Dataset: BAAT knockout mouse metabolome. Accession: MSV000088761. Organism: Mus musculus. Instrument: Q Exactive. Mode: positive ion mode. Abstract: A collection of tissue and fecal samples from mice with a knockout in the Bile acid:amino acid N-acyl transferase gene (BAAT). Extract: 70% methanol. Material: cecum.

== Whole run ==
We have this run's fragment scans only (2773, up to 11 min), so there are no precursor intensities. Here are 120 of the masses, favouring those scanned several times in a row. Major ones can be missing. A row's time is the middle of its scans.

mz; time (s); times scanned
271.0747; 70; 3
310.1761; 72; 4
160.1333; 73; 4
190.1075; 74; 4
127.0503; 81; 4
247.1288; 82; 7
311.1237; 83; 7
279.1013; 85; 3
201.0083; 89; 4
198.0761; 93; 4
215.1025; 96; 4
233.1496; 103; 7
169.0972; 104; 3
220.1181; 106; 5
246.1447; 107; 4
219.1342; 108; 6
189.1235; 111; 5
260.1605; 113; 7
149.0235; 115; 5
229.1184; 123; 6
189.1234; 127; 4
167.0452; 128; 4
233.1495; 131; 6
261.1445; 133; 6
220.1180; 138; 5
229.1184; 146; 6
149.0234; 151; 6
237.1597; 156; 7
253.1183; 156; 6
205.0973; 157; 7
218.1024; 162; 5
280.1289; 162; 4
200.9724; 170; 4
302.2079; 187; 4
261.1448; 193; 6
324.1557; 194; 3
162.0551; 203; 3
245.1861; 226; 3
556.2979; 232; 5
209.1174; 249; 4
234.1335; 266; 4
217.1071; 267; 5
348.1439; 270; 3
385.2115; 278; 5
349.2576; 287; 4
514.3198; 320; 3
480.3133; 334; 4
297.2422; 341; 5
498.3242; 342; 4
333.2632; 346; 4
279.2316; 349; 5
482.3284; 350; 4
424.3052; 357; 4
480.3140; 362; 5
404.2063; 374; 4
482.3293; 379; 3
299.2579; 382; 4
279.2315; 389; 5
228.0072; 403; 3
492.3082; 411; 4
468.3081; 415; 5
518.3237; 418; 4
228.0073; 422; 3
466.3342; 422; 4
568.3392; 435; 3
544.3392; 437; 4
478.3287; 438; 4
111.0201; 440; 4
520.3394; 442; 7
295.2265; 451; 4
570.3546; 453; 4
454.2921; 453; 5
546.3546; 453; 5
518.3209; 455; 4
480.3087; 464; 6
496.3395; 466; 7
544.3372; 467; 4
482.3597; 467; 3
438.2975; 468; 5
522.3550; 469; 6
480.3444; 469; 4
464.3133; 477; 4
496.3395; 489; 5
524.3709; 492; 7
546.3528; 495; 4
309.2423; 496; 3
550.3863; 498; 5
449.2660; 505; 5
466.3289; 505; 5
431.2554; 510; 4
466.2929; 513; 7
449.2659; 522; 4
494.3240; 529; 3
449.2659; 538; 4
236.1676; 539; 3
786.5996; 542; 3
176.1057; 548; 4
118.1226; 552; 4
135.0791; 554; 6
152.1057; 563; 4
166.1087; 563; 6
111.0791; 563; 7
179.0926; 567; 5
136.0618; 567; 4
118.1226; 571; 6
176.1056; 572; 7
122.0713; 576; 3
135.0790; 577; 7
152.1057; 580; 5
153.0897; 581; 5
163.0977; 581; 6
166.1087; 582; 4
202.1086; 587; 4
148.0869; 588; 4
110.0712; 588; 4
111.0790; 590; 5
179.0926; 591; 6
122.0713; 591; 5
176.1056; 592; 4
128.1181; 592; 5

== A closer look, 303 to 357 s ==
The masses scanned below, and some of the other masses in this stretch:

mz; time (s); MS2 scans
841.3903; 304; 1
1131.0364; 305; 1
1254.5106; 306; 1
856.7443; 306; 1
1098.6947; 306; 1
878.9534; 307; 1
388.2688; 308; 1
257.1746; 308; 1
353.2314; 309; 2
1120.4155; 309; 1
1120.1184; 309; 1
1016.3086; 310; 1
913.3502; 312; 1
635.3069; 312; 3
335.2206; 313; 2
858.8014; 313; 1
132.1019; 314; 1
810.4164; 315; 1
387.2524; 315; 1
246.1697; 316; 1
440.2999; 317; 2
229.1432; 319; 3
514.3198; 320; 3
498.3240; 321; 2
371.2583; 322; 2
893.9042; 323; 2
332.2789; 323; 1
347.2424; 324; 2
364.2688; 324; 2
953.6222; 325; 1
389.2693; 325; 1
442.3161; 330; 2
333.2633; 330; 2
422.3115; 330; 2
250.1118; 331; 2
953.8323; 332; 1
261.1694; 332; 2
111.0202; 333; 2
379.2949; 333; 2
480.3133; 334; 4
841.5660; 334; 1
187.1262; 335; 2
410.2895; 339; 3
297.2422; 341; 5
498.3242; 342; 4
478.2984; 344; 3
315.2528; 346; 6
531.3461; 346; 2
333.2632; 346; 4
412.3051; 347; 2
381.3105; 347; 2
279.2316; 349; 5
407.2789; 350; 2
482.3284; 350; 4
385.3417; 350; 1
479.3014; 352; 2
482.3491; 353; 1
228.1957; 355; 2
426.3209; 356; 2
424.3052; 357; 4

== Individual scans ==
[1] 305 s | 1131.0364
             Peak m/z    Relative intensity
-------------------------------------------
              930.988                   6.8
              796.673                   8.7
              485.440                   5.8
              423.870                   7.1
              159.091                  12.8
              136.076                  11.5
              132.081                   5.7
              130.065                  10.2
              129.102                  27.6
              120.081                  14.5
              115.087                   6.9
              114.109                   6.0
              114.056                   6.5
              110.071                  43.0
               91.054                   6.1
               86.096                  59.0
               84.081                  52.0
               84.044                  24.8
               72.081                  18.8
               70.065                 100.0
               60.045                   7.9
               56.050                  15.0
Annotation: By mass alone: 159.091 C10H11N2+, 136.076 C8H10NO+, 132.081 C9H10N+, 130.065 C9H8N+, 129.102 C6H13N2O+, 120.081 C8H10N+, 115.087 C5H11N2O+, 110.071 C5H8N3+, 91.054 C7H7+, 86.096 C5H12N+, 84.081 C5H10N+, 84.044 C4H6NO+, 72.081 C4H10N+, 70.065 C4H8N+, 60.045 C2H6NO+, 56.050 C3H6N+. Commonly read as 110.071 (histidine immonium), 86.096 (leucine or isoleucine immonium), 84.081 (lysine or pipecolate immonium), though other structures fit.

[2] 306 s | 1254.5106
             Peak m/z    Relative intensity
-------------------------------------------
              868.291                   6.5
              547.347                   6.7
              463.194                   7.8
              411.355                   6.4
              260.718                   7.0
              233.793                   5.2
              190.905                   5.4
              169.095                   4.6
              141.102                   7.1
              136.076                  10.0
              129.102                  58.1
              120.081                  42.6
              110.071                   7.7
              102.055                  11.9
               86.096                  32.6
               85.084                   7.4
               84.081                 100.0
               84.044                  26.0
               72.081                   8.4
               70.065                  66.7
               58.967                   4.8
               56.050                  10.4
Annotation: By mass alone: 141.102 C7H13N2O+, 136.076 C8H10NO+, 129.102 C6H13N2O+, 120.081 C8H10N+, 110.071 C5H8N3+, 102.055 C4H8NO2+, 86.096 C5H12N+, 84.081 C5H10N+, 84.044 C4H6NO+, 72.081 C4H10N+, 70.065 C4H8N+, 56.050 C3H6N+. Commonly read as 120.081 (phenylalanine immonium), 86.096 (leucine or isoleucine immonium), 84.081 (lysine or pipecolate immonium), though other structures fit.

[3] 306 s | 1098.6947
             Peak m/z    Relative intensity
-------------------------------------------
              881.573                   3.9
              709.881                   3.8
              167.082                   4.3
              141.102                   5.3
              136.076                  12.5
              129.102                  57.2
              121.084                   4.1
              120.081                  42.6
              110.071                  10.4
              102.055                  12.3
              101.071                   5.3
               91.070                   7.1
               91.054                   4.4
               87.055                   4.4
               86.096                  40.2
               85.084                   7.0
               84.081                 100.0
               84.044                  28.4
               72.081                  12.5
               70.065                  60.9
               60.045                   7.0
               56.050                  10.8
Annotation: By mass alone: 141.102 C7H13N2O+, 136.076 C8H10NO+, 129.102 C6H13N2O+, 120.081 C8H10N+, 110.071 C5H8N3+, 102.055 C4H8NO2+, 101.071 C4H9N2O+, 86.096 C5H12N+, 84.081 C5H10N+, 84.044 C4H6NO+, 72.081 C4H10N+, 70.065 C4H8N+, 60.045 C2H6NO+, 56.050 C3H6N+. Commonly read as 120.081 (phenylalanine immonium), 86.096 (leucine or isoleucine immonium), 84.081 (lysine or pipecolate immonium), though other structures fit.

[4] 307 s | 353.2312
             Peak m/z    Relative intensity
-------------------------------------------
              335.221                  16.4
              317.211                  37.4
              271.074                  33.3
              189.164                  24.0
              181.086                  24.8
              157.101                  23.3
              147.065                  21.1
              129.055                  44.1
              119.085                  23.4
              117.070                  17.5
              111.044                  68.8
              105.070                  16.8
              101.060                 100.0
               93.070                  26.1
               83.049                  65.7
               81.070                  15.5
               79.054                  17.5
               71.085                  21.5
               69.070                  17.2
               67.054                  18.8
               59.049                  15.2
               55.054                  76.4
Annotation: The ion is C20H33O5+.
Peaks: m/z 55.054 C4H7+ | m/z 59.049 C3H7O+ | m/z 67.054 C5H7+ | m/z 69.070 C5H9+ | m/z 71.085 C5H11+ | m/z 79.054 C6H7+ | m/z 81.070 C6H9+ | m/z 83.049 C5H7O+ | m/z 93.070 C7H9+ | m/z 101.060 C5H9O2+ | m/z 105.070 C8H9+ | m/z 111.044 C6H7O2+ | m/z 117.070 C9H9+ | m/z 119.085 C9H11+ | m/z 129.055 C6H9O3+ | m/z 147.065 C6H11O4+ | m/z 157.101 C12H13+ | m/z 181.086 C10H13O3+ | m/z 189.164 C14H21+ | m/z 317.211 C20H29O3+ | m/z 335.221 C20H31O4+

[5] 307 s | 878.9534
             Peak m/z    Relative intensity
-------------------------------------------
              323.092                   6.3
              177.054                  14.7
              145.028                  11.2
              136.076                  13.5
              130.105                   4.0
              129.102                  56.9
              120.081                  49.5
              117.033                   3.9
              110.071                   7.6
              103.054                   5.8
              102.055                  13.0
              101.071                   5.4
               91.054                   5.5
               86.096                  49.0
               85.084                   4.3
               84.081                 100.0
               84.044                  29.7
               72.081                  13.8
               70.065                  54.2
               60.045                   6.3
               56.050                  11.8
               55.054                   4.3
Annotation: By mass alone: 136.076 C8H10NO+, 129.102 C6H13N2O+, 120.081 C8H10N+, 110.071 C5H8N3+, 103.054 C8H7+, 102.055 C4H8NO2+, 101.071 C4H9N2O+, 91.054 C7H7+, 86.096 C5H12N+, 84.081 C5H10N+, 84.044 C4H6NO+, 72.081 C4H10N+, 70.065 C4H8N+, 60.045 C2H6NO+, 56.050 C3H6N+. Commonly read as 120.081 (phenylalanine immonium), 86.096 (leucine or isoleucine immonium), 84.081 (lysine or pipecolate immonium), though other structures fit.

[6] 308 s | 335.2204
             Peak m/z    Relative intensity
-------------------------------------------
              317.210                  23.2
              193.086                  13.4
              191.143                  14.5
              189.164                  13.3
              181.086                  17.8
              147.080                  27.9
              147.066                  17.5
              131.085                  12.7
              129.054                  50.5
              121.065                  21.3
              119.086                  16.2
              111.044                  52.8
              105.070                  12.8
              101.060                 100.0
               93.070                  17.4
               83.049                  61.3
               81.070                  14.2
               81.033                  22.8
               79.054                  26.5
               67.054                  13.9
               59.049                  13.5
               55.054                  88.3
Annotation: The ion is C20H31O4+.
Peaks: m/z 55.054 C4H7+ | m/z 59.049 C3H7O+ | m/z 67.054 C5H7+ | m/z 79.054 C6H7+ | m/z 81.033 C5H5O+ | m/z 81.070 C6H9+ | m/z 83.049 C5H7O+ | m/z 93.070 C7H9+ | m/z 101.060 C5H9O2+ | m/z 105.070 C8H9+ | m/z 111.044 C6H7O2+ | m/z 119.086 C9H11+ | m/z 121.065 C8H9O+ | m/z 129.054 C6H9O3+ | m/z 131.085 C10H11+ | m/z 147.066 C6H11O4+ | m/z 147.080 C10H11O+ | m/z 181.086 C10H13O3+ | m/z 189.164 C14H21+ | m/z 191.143 C13H19O+ | m/z 193.086 C11H13O3+ | m/z 317.210 C20H29O3+

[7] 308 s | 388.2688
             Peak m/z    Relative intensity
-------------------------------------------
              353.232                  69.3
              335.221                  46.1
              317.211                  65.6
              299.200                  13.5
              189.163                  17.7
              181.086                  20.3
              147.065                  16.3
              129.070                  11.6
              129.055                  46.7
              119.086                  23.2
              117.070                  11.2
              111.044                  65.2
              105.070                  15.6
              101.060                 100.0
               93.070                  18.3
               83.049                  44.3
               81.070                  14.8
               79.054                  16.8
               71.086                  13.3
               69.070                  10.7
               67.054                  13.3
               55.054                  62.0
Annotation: Tentatively 6-keto-PGF1a, CCCCCC(O)C=CC1C(O)CC(O)C1CC(=O)CCCCC(=O)O (C20H34O6, [M+NH4]+).
Peaks: m/z 55.054 C4H7+ | m/z 67.054 C5H7+ | m/z 69.070 C5H9+ | m/z 71.086 C5H11+ | m/z 79.054 C6H7+ | m/z 81.070 C6H9+ | m/z 83.049 C5H7O+ | m/z 93.070 C7H9+ | m/z 101.060 C5H9O2+ | m/z 105.070 C8H9+ | m/z 111.044 C6H7O2+ | m/z 117.070 C9H9+ | m/z 119.086 C9H11+ | m/z 129.055 C6H9O3+ | m/z 129.070 C10H9+ | m/z 147.065 C6H11O4+ | m/z 181.086 C10H13O3+ | m/z 189.163 C14H21+ | m/z 299.200 C20H27O2+ | m/z 317.211 C20H29O3+ | m/z 335.221 C20H31O4+ | m/z 353.232 C20H33O5+
Ranked candidates for C20H34O6 [M+NH4]+: 6-keto-PGF1a, CCCCCC(O)C=CC1C(O)CC(O)C1CC(=O)CCCCC(=O)O 61% | CCCCCC(O)C=CC1C(O)CC2OC(C(O)CCCC(=O)O)CC21 5% | CCCCCC=CCC(O)C=CC(O)C1CC(O)C(CCCC(=O)O)O1 4% | not listed 30%

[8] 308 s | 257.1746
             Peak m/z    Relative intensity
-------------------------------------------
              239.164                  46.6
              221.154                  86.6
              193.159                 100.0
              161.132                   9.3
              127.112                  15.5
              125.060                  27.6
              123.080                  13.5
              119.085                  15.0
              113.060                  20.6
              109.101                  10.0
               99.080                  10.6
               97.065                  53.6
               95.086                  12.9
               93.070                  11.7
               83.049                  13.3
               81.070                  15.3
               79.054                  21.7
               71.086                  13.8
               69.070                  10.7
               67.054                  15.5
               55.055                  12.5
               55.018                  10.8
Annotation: The ion is C14H25O4+.
Peaks: m/z 55.018 C3H3O+ | m/z 55.055 C4H7+ | m/z 67.054 C5H7+ | m/z 69.070 C5H9+ | m/z 71.086 C5H11+ | m/z 79.054 C6H7+ | m/z 81.070 C6H9+ | m/z 83.049 C5H7O+ | m/z 93.070 C7H9+ | m/z 95.086 C7H11+ | m/z 97.065 C6H9O+ | m/z 99.080 C6H11O+ | m/z 109.101 C8H13+ | m/z 113.060 C6H9O2+ | m/z 119.085 C9H11+ | m/z 123.080 C8H11O+ | m/z 125.060 C7H9O2+ | m/z 127.112 C8H15O+ | m/z 161.132 C12H17+ | m/z 193.159 C13H21O+ | m/z 221.154 C14H21O2+ | m/z 239.164 C14H23O3+

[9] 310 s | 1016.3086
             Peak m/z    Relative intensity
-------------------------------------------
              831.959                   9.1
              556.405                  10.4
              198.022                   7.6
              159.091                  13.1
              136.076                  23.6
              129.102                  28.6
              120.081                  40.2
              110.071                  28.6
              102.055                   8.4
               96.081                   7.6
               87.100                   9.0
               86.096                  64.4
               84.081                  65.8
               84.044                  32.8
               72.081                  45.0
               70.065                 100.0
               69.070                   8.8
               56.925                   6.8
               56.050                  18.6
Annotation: By mass alone: 159.091 C10H11N2+, 136.076 C8H10NO+, 129.102 C6H13N2O+, 120.081 C8H10N+, 110.071 C5H8N3+, 102.055 C4H8NO2+, 96.081 C6H10N+, 86.096 C5H12N+, 84.081 C5H10N+, 84.044 C4H6NO+, 72.081 C4H10N+, 70.065 C4H8N+, 69.070 C5H9+, 56.050 C3H6N+. Commonly read as 136.076 (tyrosine immonium), 120.081 (phenylalanine immonium), 110.071 (histidine immonium), though other structures fit.

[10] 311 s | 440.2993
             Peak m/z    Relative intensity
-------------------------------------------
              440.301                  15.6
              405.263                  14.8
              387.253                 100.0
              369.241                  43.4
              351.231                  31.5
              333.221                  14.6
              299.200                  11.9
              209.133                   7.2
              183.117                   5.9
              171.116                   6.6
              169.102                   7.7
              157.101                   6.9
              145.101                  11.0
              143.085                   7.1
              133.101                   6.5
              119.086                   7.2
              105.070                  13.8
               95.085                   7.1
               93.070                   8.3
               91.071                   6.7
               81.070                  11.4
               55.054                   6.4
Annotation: Ion C24H42NO6+, likely [M+NH4]+ of C24H38O6; structure open. Class: Steroids and steroid derivatives.
Peaks: m/z 55.054 C4H7+ | m/z 81.070 C6H9+ | m/z 93.070 C7H9+ | m/z 95.085 C7H11+ | m/z 105.070 C8H9+ | m/z 119.086 C9H11+ | m/z 133.101 C10H13+ | m/z 143.085 C11H11+ | m/z 145.101 C11H13+ | m/z 157.101 C12H13+ | m/z 169.102 C13H13+ | m/z 171.116 C13H15+ | m/z 183.117 C14H15+ | m/z 209.133 C16H17+ | m/z 351.231 C24H31O2+ | m/z 369.241 C24H33O3+ | m/z 387.253 C24H35O4+ | m/z 405.263 C24H37O5+ | m/z 440.301 C24H42NO6+ precursor
Ranked candidates for C24H38O6 [M+NH4]+: CC(C=CC(=O)O)C1CCC2C3C(O)C(O)C4CC(O)CCC4(C)C3CC(O)C12C 11% | CC(CCC(=O)O)C1CCC2C3C(O)CC4CC(=O)C(O)CC4(C)C3CC(O)C12C 5% | CC(C(=O)CC(=O)O)C1CCC2C3C(O)CC4CC(O)CCC4(C)C3CC(O)C12C (in silico) 4% | CC(CCC(=O)O)C1CCC2C3C(O)CC4CC(O)CCC4(C)C3(O)CC(=O)C12C 4% | not listed 76%

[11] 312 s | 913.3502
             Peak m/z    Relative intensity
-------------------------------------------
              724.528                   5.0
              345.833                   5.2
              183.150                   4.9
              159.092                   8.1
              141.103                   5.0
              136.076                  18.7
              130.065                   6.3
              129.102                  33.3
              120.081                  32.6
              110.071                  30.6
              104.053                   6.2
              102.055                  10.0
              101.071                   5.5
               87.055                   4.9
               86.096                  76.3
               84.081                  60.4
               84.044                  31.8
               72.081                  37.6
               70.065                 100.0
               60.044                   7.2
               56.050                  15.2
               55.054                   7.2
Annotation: By mass alone: 159.092 C10H11N2+, 141.103 C7H13N2O+, 136.076 C8H10NO+, 130.065 C9H8N+, 129.102 C6H13N2O+, 120.081 C8H10N+, 110.071 C5H8N3+, 102.055 C4H8NO2+, 101.071 C4H9N2O+, 86.096 C5H12N+, 84.081 C5H10N+, 84.044 C4H6NO+, 72.081 C4H10N+, 70.065 C4H8N+, 60.044 C2H6NO+, 56.050 C3H6N+, 55.054 C4H7+. Commonly read as 136.076 (tyrosine immonium), 120.081 (phenylalanine immonium), 110.071 (histidine immonium), though other structures fit.

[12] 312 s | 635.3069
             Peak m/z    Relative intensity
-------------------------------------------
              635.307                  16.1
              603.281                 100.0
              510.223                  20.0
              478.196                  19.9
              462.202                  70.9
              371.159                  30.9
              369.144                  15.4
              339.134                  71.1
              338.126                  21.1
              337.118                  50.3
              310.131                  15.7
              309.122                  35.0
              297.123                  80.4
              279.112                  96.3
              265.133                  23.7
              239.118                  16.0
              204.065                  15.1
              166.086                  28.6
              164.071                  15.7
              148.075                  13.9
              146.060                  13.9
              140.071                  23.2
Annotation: Ion C34H43N4O8+, likely [M+H]+ of C34H42N4O8; structure open.
Peaks: m/z 140.071 C7H10NO2+ | m/z 146.060 C9H8NO+ | m/z 148.075 C9H10NO+ | m/z 164.071 C9H10NO2+ | m/z 166.086 C9H12NO2+ | m/z 204.065 C11H10NO3+ | m/z 239.118 C15H15N2O+ | m/z 265.133 C17H17N2O+ | m/z 279.112 C17H15N2O2+ | m/z 297.123 C17H17N2O3+ | m/z 309.122 C18H17N2O3+ | m/z 310.131 C18H18N2O3+• | m/z 337.118 C19H17N2O4+ | m/z 338.126 C19H18N2O4+• | m/z 339.134 C19H19N2O4+ | m/z 369.144 C20H21N2O5+ | m/z 371.159 C20H23N2O5+ | m/z 462.202 C26H28N3O5+ | m/z 478.196 C26H28N3O6+ | m/z 510.223 C27H32N3O7+ | m/z 603.281 C33H39N4O7+ | m/z 635.307 C34H43N4O8+ precursor
Ranked candidates for C34H42N4O8 [M+H]+: CCC1=C(C)C(=O)NC1Cc1[nH]c2c(c1C)C(=O)C(C(=O)OC)C2c1[nH]c(CC2NC(=O)C(CCO)=C2C)c(C)c1CCC(=O)O (in silico) 7% | C=CC1=C(C)C(Cc2[nH]c(C3c4[nH]c(CC5NC(=O)C(C)C5CCO)c(C)c4C(=O)C3C(=O)OC)c(CCC(=O)O)c2C)NC1=O (in silico) 3% | not listed 90%

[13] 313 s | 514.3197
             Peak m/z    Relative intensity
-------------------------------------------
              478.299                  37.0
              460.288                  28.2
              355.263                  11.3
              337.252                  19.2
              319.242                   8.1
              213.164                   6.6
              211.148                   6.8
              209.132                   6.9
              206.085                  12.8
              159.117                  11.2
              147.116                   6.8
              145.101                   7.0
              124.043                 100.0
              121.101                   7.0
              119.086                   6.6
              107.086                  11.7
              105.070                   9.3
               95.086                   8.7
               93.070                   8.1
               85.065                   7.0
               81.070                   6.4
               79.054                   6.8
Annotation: Ion C27H48NO6S+, likely [M+H]+ of C27H47NO6S; structure open.
Peaks: m/z 79.054 C6H7+ | m/z 81.070 C6H9+ | m/z 85.065 C5H9O+ | m/z 93.070 C7H9+ | m/z 95.086 C7H11+ | m/z 105.070 C8H9+ | m/z 107.086 C8H11+ | m/z 119.086 C9H11+ | m/z 121.101 C9H13+ | m/z 124.043 C3H10NO2S+ | m/z 145.101 C11H13+ | m/z 147.116 C11H15+ | m/z 159.117 C12H15+ | m/z 206.085 C8H16NO3S+ | m/z 209.132 C16H17+ | m/z 211.148 C16H19+ | m/z 213.164 C16H21+ | m/z 319.242 C24H31+ | m/z 337.252 C24H33O+ | m/z 355.263 C24H35O2+ | m/z 460.288 C27H42NO3S+ | m/z 478.299 C27H44NO4S+
Ranked candidates for C27H47NO6S [M+H]+: CC(CCC(=O)NCCS(C)(=O)=O)C1CCC2C3C(O)CC4CC(O)CCC4(C)C3CC(O)C12C 45% | CC(CCC(=O)NCCS(C)(=O)=O)C1CCC2C3C(O)C(O)C4CC(O)CCC4(C)C3CCC12C (in silico) 4% | not listed 51%

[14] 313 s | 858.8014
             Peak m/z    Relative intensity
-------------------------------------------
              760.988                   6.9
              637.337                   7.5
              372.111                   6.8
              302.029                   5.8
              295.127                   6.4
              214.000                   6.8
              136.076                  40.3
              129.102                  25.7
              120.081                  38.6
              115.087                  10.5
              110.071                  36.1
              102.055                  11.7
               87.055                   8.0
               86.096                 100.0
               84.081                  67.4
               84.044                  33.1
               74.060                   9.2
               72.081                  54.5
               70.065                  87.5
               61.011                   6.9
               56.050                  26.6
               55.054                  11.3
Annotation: By mass alone: 136.076 C8H10NO+, 129.102 C6H13N2O+, 120.081 C8H10N+, 115.087 C5H11N2O+, 110.071 C5H8N3+, 102.055 C4H8NO2+, 87.055 C3H7N2O+, 86.096 C5H12N+, 84.081 C5H10N+, 84.044 C4H6NO+, 74.060 C3H8NO+, 72.081 C4H10N+, 70.065 C4H8N+, 56.050 C3H6N+, 55.054 C4H7+. Commonly read as 136.076 (tyrosine immonium), 120.081 (phenylalanine immonium), 110.071 (histidine immonium), though other structures fit.

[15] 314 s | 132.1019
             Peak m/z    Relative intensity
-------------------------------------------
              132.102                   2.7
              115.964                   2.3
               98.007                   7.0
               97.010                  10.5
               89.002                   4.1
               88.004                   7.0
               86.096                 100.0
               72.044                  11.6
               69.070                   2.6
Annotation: Ion C6H14NO2+, likely [M+H]+ of C6H13NO2; structure open. Class: Carboxylic acids and derivatives.
Peaks: m/z 72.044 C3H6NO+ | m/z 86.096 C5H12N+ | m/z 132.102 C6H14NO2+ precursor
Ranked candidates for C6H13NO2 [M+H]+: Leucine, CC(C)CC(N)C(=O)O 13% | Isoleucine, CCC(C)C(N)C(=O)O 6% | Norleucine, CCCCC(N)C(=O)O 4% | not listed 77%

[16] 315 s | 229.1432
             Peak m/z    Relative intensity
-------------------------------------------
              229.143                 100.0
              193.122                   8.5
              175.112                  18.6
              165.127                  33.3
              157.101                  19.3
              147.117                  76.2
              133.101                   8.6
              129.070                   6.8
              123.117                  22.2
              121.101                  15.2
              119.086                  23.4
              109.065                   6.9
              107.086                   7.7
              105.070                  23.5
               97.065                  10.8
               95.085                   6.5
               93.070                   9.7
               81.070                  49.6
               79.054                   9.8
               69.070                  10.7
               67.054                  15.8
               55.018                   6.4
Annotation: FA 12:2;O2, C12H20O4, [M+H]+ (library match).
Peaks: m/z 55.018 C3H3O+ | m/z 67.054 C5H7+ | m/z 69.070 C5H9+ | m/z 79.054 C6H7+ | m/z 81.070 C6H9+ | m/z 93.070 C7H9+ | m/z 95.085 C7H11+ | m/z 97.065 C6H9O+ | m/z 105.070 C8H9+ | m/z 107.086 C8H11+ | m/z 109.065 C7H9O+ | m/z 119.086 C9H11+ | m/z 121.101 C9H13+ | m/z 123.117 C9H15+ | m/z 129.070 C10H9+ | m/z 133.101 C10H13+ | m/z 147.117 C11H15+ | m/z 157.101 C12H13+ | m/z 165.127 C11H17O+ | m/z 175.112 C12H15O+ | m/z 193.122 C12H17O2+ | m/z 229.143 C12H21O4+ precursor

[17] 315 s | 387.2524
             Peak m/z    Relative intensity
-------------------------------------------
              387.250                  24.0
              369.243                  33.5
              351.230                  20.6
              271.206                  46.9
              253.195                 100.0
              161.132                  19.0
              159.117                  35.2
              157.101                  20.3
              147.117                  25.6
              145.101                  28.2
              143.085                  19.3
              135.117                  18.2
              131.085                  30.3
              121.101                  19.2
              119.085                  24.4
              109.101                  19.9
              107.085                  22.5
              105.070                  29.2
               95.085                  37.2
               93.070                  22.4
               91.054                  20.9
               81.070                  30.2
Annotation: Comes out with scan 10, and together they fit one molecule, C24H38O6, as [M+NH4]+ there and [M+H-2H2O]+ here. So this ion is probably C24H35O4+.
Peaks: m/z 81.070 C6H9+ | m/z 91.054 C7H7+ | m/z 93.070 C7H9+ | m/z 95.085 C7H11+ | m/z 105.070 C8H9+ | m/z 107.085 C8H11+ | m/z 109.101 C8H13+ | m/z 119.085 C9H11+ | m/z 121.101 C9H13+ | m/z 131.085 C10H11+ | m/z 135.117 C10H15+ | m/z 143.085 C11H11+ | m/z 145.101 C11H13+ | m/z 147.117 C11H15+ | m/z 157.101 C12H13+ | m/z 159.117 C12H15+ | m/z 161.132 C12H17+ | m/z 253.195 C19H25+ | m/z 271.206 C19H27O+ | m/z 369.243 C24H33O3+ | m/z 387.250 C24H35O4+ precursor
Ranked candidates for C24H34O4 [M+H]+: Bufalin, CC12CCC(O)CC1CCC1C2CCC2(C)C(c3ccc(=O)oc3)CCC12O 6% | CC(=O)C1(C)C(=O)OC2CC3C4CC=C5CC(O)CCC5(C)C4CCC3(C)C21 6% | CC12CCC(O)CC1=CCC1C2CCC2(C)C3CC(CO)=CC(=O)OC(C3)C12 3% | not listed 85%

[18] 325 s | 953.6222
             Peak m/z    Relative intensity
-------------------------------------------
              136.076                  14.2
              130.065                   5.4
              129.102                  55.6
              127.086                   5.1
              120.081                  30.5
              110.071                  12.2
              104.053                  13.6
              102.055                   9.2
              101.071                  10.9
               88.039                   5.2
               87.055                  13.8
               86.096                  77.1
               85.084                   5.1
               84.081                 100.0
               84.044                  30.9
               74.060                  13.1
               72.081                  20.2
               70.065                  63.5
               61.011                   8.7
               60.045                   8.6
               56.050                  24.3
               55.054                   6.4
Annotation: By mass alone: 136.076 C8H10NO+, 130.065 C9H8N+, 129.102 C6H13N2O+, 127.086 C6H11N2O+, 120.081 C8H10N+, 110.071 C5H8N3+, 102.055 C4H8NO2+, 101.071 C4H9N2O+, 88.039 C3H6NO2+, 87.055 C3H7N2O+, 86.096 C5H12N+, 84.081 C5H10N+, 84.044 C4H6NO+, 74.060 C3H8NO+, 72.081 C4H10N+, 70.065 C4H8N+, 60.045 C2H6NO+, 56.050 C3H6N+, 55.054 C4H7+. Commonly read as 120.081 (phenylalanine immonium), 86.096 (leucine or isoleucine immonium), 84.081 (lysine or pipecolate immonium), though other structures fit.

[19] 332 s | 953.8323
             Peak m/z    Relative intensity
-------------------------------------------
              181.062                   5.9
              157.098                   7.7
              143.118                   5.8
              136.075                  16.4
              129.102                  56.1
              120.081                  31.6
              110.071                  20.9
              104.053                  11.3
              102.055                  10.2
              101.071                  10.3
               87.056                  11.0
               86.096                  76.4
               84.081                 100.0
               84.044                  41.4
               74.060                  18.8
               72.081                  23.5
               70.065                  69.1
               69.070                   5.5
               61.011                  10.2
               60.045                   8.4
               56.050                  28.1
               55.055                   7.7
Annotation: By mass alone: 157.098 C7H13N2O2+, 143.118 C7H15N2O+, 136.075 C8H10NO+, 129.102 C6H13N2O+, 120.081 C8H10N+, 110.071 C5H8N3+, 102.055 C4H8NO2+, 101.071 C4H9N2O+, 87.056 C3H7N2O+, 86.096 C5H12N+, 84.081 C5H10N+, 84.044 C4H6NO+, 74.060 C3H8NO+, 72.081 C4H10N+, 70.065 C4H8N+, 69.070 C5H9+, 60.045 C2H6NO+, 56.050 C3H6N+, 55.055 C4H7+. Commonly read as 136.075 (tyrosine immonium), 120.081 (phenylalanine immonium), 110.071 (histidine immonium), though other structures fit.

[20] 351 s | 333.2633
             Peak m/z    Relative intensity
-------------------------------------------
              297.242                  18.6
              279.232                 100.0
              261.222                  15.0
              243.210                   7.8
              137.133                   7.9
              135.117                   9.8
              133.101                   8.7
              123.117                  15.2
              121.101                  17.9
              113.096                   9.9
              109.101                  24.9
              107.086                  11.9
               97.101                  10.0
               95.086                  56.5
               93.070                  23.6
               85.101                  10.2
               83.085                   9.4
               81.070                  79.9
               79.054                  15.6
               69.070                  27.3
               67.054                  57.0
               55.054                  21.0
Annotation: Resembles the [M+H]+ spectrum of 13,14-dihydro Prostaglandin F1-alpha (CCCCCC(O)CCC1C(O)CC(O)C1CCCCCCC(=O)O, m/z 359.2792); the precursor differs by -C2H2. 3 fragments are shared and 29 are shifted. Formula C18H36O5, [M+H]+. Likely change: C2H2 fewer. Treat the relationship as a lead only.
Peaks: m/z 55.054 C4H7+ | m/z 67.054 C5H7+ | m/z 69.070 C5H9+ | m/z 79.054 C6H7+ | m/z 81.070 C6H9+ | m/z 83.085 C6H11+ | m/z 93.070 C7H9+ | m/z 95.086 C7H11+ | m/z 97.101 C7H13+ | m/z 107.086 C8H11+ | m/z 109.101 C8H13+ | m/z 121.101 C9H13+ | m/z 123.117 C9H15+ | m/z 133.101 C10H13+ | m/z 135.117 C10H15+ | m/z 137.133 C10H17+ | m/z 243.210 C18H27+ | m/z 261.222 C18H29O+ | m/z 279.232 C18H31O2+ | m/z 297.242 C18H33O3+

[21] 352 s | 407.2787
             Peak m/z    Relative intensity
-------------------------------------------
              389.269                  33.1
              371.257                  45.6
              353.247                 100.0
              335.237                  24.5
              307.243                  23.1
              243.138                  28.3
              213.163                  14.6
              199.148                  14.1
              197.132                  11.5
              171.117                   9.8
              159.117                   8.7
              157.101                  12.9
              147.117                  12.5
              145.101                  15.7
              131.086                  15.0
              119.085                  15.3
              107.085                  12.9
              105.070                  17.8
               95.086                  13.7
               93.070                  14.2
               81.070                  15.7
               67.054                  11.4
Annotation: [M+H]+, C24H38O5, CC(CCC(=O)O)C1CCC2C3C(O)CC4CC(O)CCC4(C)C3CC(=O)C12C, 3-alpha-7-beta-12-keto [level 2].
Peaks: m/z 81.070 C6H9+ | m/z 93.070 C7H9+ | m/z 95.086 C7H11+ | m/z 105.070 C8H9+ | m/z 107.085 C8H11+ | m/z 119.085 C9H11+ | m/z 131.086 C10H11+ | m/z 145.101 C11H13+ | m/z 147.117 C11H15+ | m/z 157.101 C12H13+ | m/z 159.117 C12H15+ | m/z 171.117 C13H15+ | m/z 197.132 C15H17+ | m/z 199.148 C15H19+ | m/z 213.163 C16H21+ | m/z 307.243 C23H31+ | m/z 335.237 C24H31O+ | m/z 353.247 C24H33O2+ | m/z 371.257 C24H35O3+ | m/z 389.269 C24H37O4+

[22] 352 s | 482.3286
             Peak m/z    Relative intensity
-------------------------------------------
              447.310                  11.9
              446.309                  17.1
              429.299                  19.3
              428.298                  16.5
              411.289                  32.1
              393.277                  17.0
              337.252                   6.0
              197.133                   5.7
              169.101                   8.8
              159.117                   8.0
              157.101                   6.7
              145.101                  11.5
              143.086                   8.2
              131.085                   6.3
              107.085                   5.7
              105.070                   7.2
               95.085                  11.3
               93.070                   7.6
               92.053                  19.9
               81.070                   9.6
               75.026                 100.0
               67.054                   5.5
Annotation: Ion C27H48NO4S+, likely [M+H]+ of C27H47NO4S; structure open.
Peaks: m/z 67.054 C5H7+ | m/z 75.026 C3H7S+ | m/z 81.070 C6H9+ | m/z 92.053 C3H10NS+ | m/z 93.070 C7H9+ | m/z 95.085 C7H11+ | m/z 105.070 C8H9+ | m/z 107.085 C8H11+ | m/z 131.085 C10H11+ | m/z 143.086 C11H11+ | m/z 145.101 C11H13+ | m/z 157.101 C12H13+ | m/z 159.117 C12H15+ | m/z 169.101 C13H13+ | m/z 197.133 C15H17+ | m/z 337.252 C24H33O+ | m/z 428.298 C27H42NOS+ | m/z 446.309 C27H44NO2S+
Ranked candidates for C27H47NO4S [M+H]+: CSCCNC(=O)CCC(C)C1CCC2C3C(O)CC4CC(O)CCC4(C)C3CC(O)C12C 45% | CSCCNC(=O)CCC(C)C1CCC2C3C(O)C(O)C4CC(O)CCC4(C)C3CCC12C 14% | CSCCNC(=O)CCC(C)C1C(O)CC2C3C(O)CC4CC(O)CCC4(C)C3CCC21C (in silico) 3% | not listed 38%

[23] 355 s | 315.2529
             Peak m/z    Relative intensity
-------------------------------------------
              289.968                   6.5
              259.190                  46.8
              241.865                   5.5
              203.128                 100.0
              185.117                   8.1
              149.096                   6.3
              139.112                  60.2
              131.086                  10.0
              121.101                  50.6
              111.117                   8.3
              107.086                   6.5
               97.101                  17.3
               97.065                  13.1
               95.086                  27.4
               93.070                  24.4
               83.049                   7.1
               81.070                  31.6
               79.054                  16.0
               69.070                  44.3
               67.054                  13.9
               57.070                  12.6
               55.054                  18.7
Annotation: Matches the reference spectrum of Dibutyl sebacate. Formula C18H34O4, ion [M+H]+, structure C(CCCCCCCC(=O)OCCCC)C(=O)OCCCC.
Peaks: m/z 55.054 C4H7+ | m/z 57.070 C4H9+ from *CCCC | m/z 67.054 C5H7+ | m/z 69.070 C5H9+ | m/z 79.054 C6H7+ | m/z 81.070 C6H9+ | m/z 83.049 C5H7O+ | m/z 93.070 C7H9+ | m/z 95.086 C7H11+ | m/z 97.065 C6H9O+ | m/z 97.101 C7H13+ | m/z 107.086 C8H11+ | m/z 111.117 C8H15+ | m/z 121.101 C9H13+ | m/z 131.086 C10H11+ | m/z 139.112 C9H15O+ | m/z 149.096 C10H13O+ | m/z 185.117 C10H17O3+ | m/z 203.128 C10H19O4+ | m/z 259.190 C14H27O4+ from *OC(=O)CCCCCCCCC(=O)OCCCC

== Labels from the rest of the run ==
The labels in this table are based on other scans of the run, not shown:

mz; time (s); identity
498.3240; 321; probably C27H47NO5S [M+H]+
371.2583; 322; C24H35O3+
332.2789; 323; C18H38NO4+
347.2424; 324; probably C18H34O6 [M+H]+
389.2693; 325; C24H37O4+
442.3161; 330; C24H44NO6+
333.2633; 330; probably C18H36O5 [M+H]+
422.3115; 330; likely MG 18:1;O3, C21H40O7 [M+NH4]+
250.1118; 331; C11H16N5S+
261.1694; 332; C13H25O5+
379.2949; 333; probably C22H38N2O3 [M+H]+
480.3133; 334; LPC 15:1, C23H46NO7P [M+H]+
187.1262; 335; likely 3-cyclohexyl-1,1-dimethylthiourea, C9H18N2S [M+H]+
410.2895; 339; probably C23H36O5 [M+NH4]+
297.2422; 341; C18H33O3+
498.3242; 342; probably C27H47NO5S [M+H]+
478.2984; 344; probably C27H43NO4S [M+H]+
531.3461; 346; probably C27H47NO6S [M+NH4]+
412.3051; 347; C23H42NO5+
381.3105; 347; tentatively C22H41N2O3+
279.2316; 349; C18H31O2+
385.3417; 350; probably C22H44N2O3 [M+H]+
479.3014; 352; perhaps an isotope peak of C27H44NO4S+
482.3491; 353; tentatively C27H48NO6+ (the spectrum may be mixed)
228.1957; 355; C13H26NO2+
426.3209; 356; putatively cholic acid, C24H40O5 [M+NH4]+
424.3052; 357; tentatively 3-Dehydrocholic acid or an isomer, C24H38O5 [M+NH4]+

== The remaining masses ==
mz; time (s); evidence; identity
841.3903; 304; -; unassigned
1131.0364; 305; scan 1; unassigned
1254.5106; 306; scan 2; unassigned
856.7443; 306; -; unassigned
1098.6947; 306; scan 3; unassigned
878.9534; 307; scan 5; unassigned
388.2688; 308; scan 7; tentatively 6-keto-PGF1a, C20H34O6 [M+NH4]+
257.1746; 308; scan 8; C14H25O4+
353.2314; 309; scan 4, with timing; probably [M+H-H2O]+ of the molecule that gives 388.2688 (tentatively 6-keto-PGF1a)
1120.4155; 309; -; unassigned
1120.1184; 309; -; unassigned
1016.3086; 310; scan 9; unassigned
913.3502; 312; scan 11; unassigned
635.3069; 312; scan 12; probably C34H42N4O8 [M+H]+
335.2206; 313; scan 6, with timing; probably [M+H-2H2O]+ of the molecule that gives 388.2688 (tentatively 6-keto-PGF1a)
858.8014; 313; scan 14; unassigned
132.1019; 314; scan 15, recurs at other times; probably C6H13NO2 [M+H]+ (perhaps background, or a peak's tail)
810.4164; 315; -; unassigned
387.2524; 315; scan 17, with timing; probably [M+H-2H2O]+ of the molecule that gives 440.2999 (C24H38O6)
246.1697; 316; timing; probably [M+NH4]+ of the molecule that gives 229.1432 (putatively FA 12:2;O2)
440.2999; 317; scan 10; probably C24H38O6 [M+NH4]+
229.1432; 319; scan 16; putatively FA 12:2;O2, C12H20O4 [M+H]+
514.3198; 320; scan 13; probably C27H47NO6S [M+H]+
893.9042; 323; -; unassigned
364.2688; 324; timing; probably [M+NH4]+ of the molecule that gives 347.2424 (C18H34O6)
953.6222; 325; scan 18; unassigned
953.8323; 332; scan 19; unassigned
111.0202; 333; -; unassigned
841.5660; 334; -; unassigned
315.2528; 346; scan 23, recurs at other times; putatively Dibutyl sebacate, C18H34O4 [M+H]+, usually a lab contaminant (perhaps background, or a peak's tail)
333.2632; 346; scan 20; probably C18H36O5 [M+H]+
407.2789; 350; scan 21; putatively 3-alpha-7-beta-12-keto, C24H38O5 [M+H]+
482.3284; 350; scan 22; probably C27H47NO4S [M+H]+

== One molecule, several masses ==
- At 308 s, 3 masses probably come from one molecule, tentatively 6-keto-PGF1a (C20H34O6): 388.2688 [M+NH4]+, 353.2314 [M+H-H2O]+ and 335.2206 [M+H-2H2O]+.
- At 317 s, 2 masses probably come from one molecule, C24H38O6: 440.2999 [M+NH4]+ and 387.2524 [M+H-2H2O]+.
- At 319 s, 2 masses probably come from one molecule, putatively FA 12:2;O2 (C12H20O4): 229.1432 [M+H]+ and 246.1697 [M+NH4]+.
- At 324 s, 2 masses probably come from one molecule, C18H34O6: 347.2424 [M+H]+ and 364.2688 [M+NH4]+.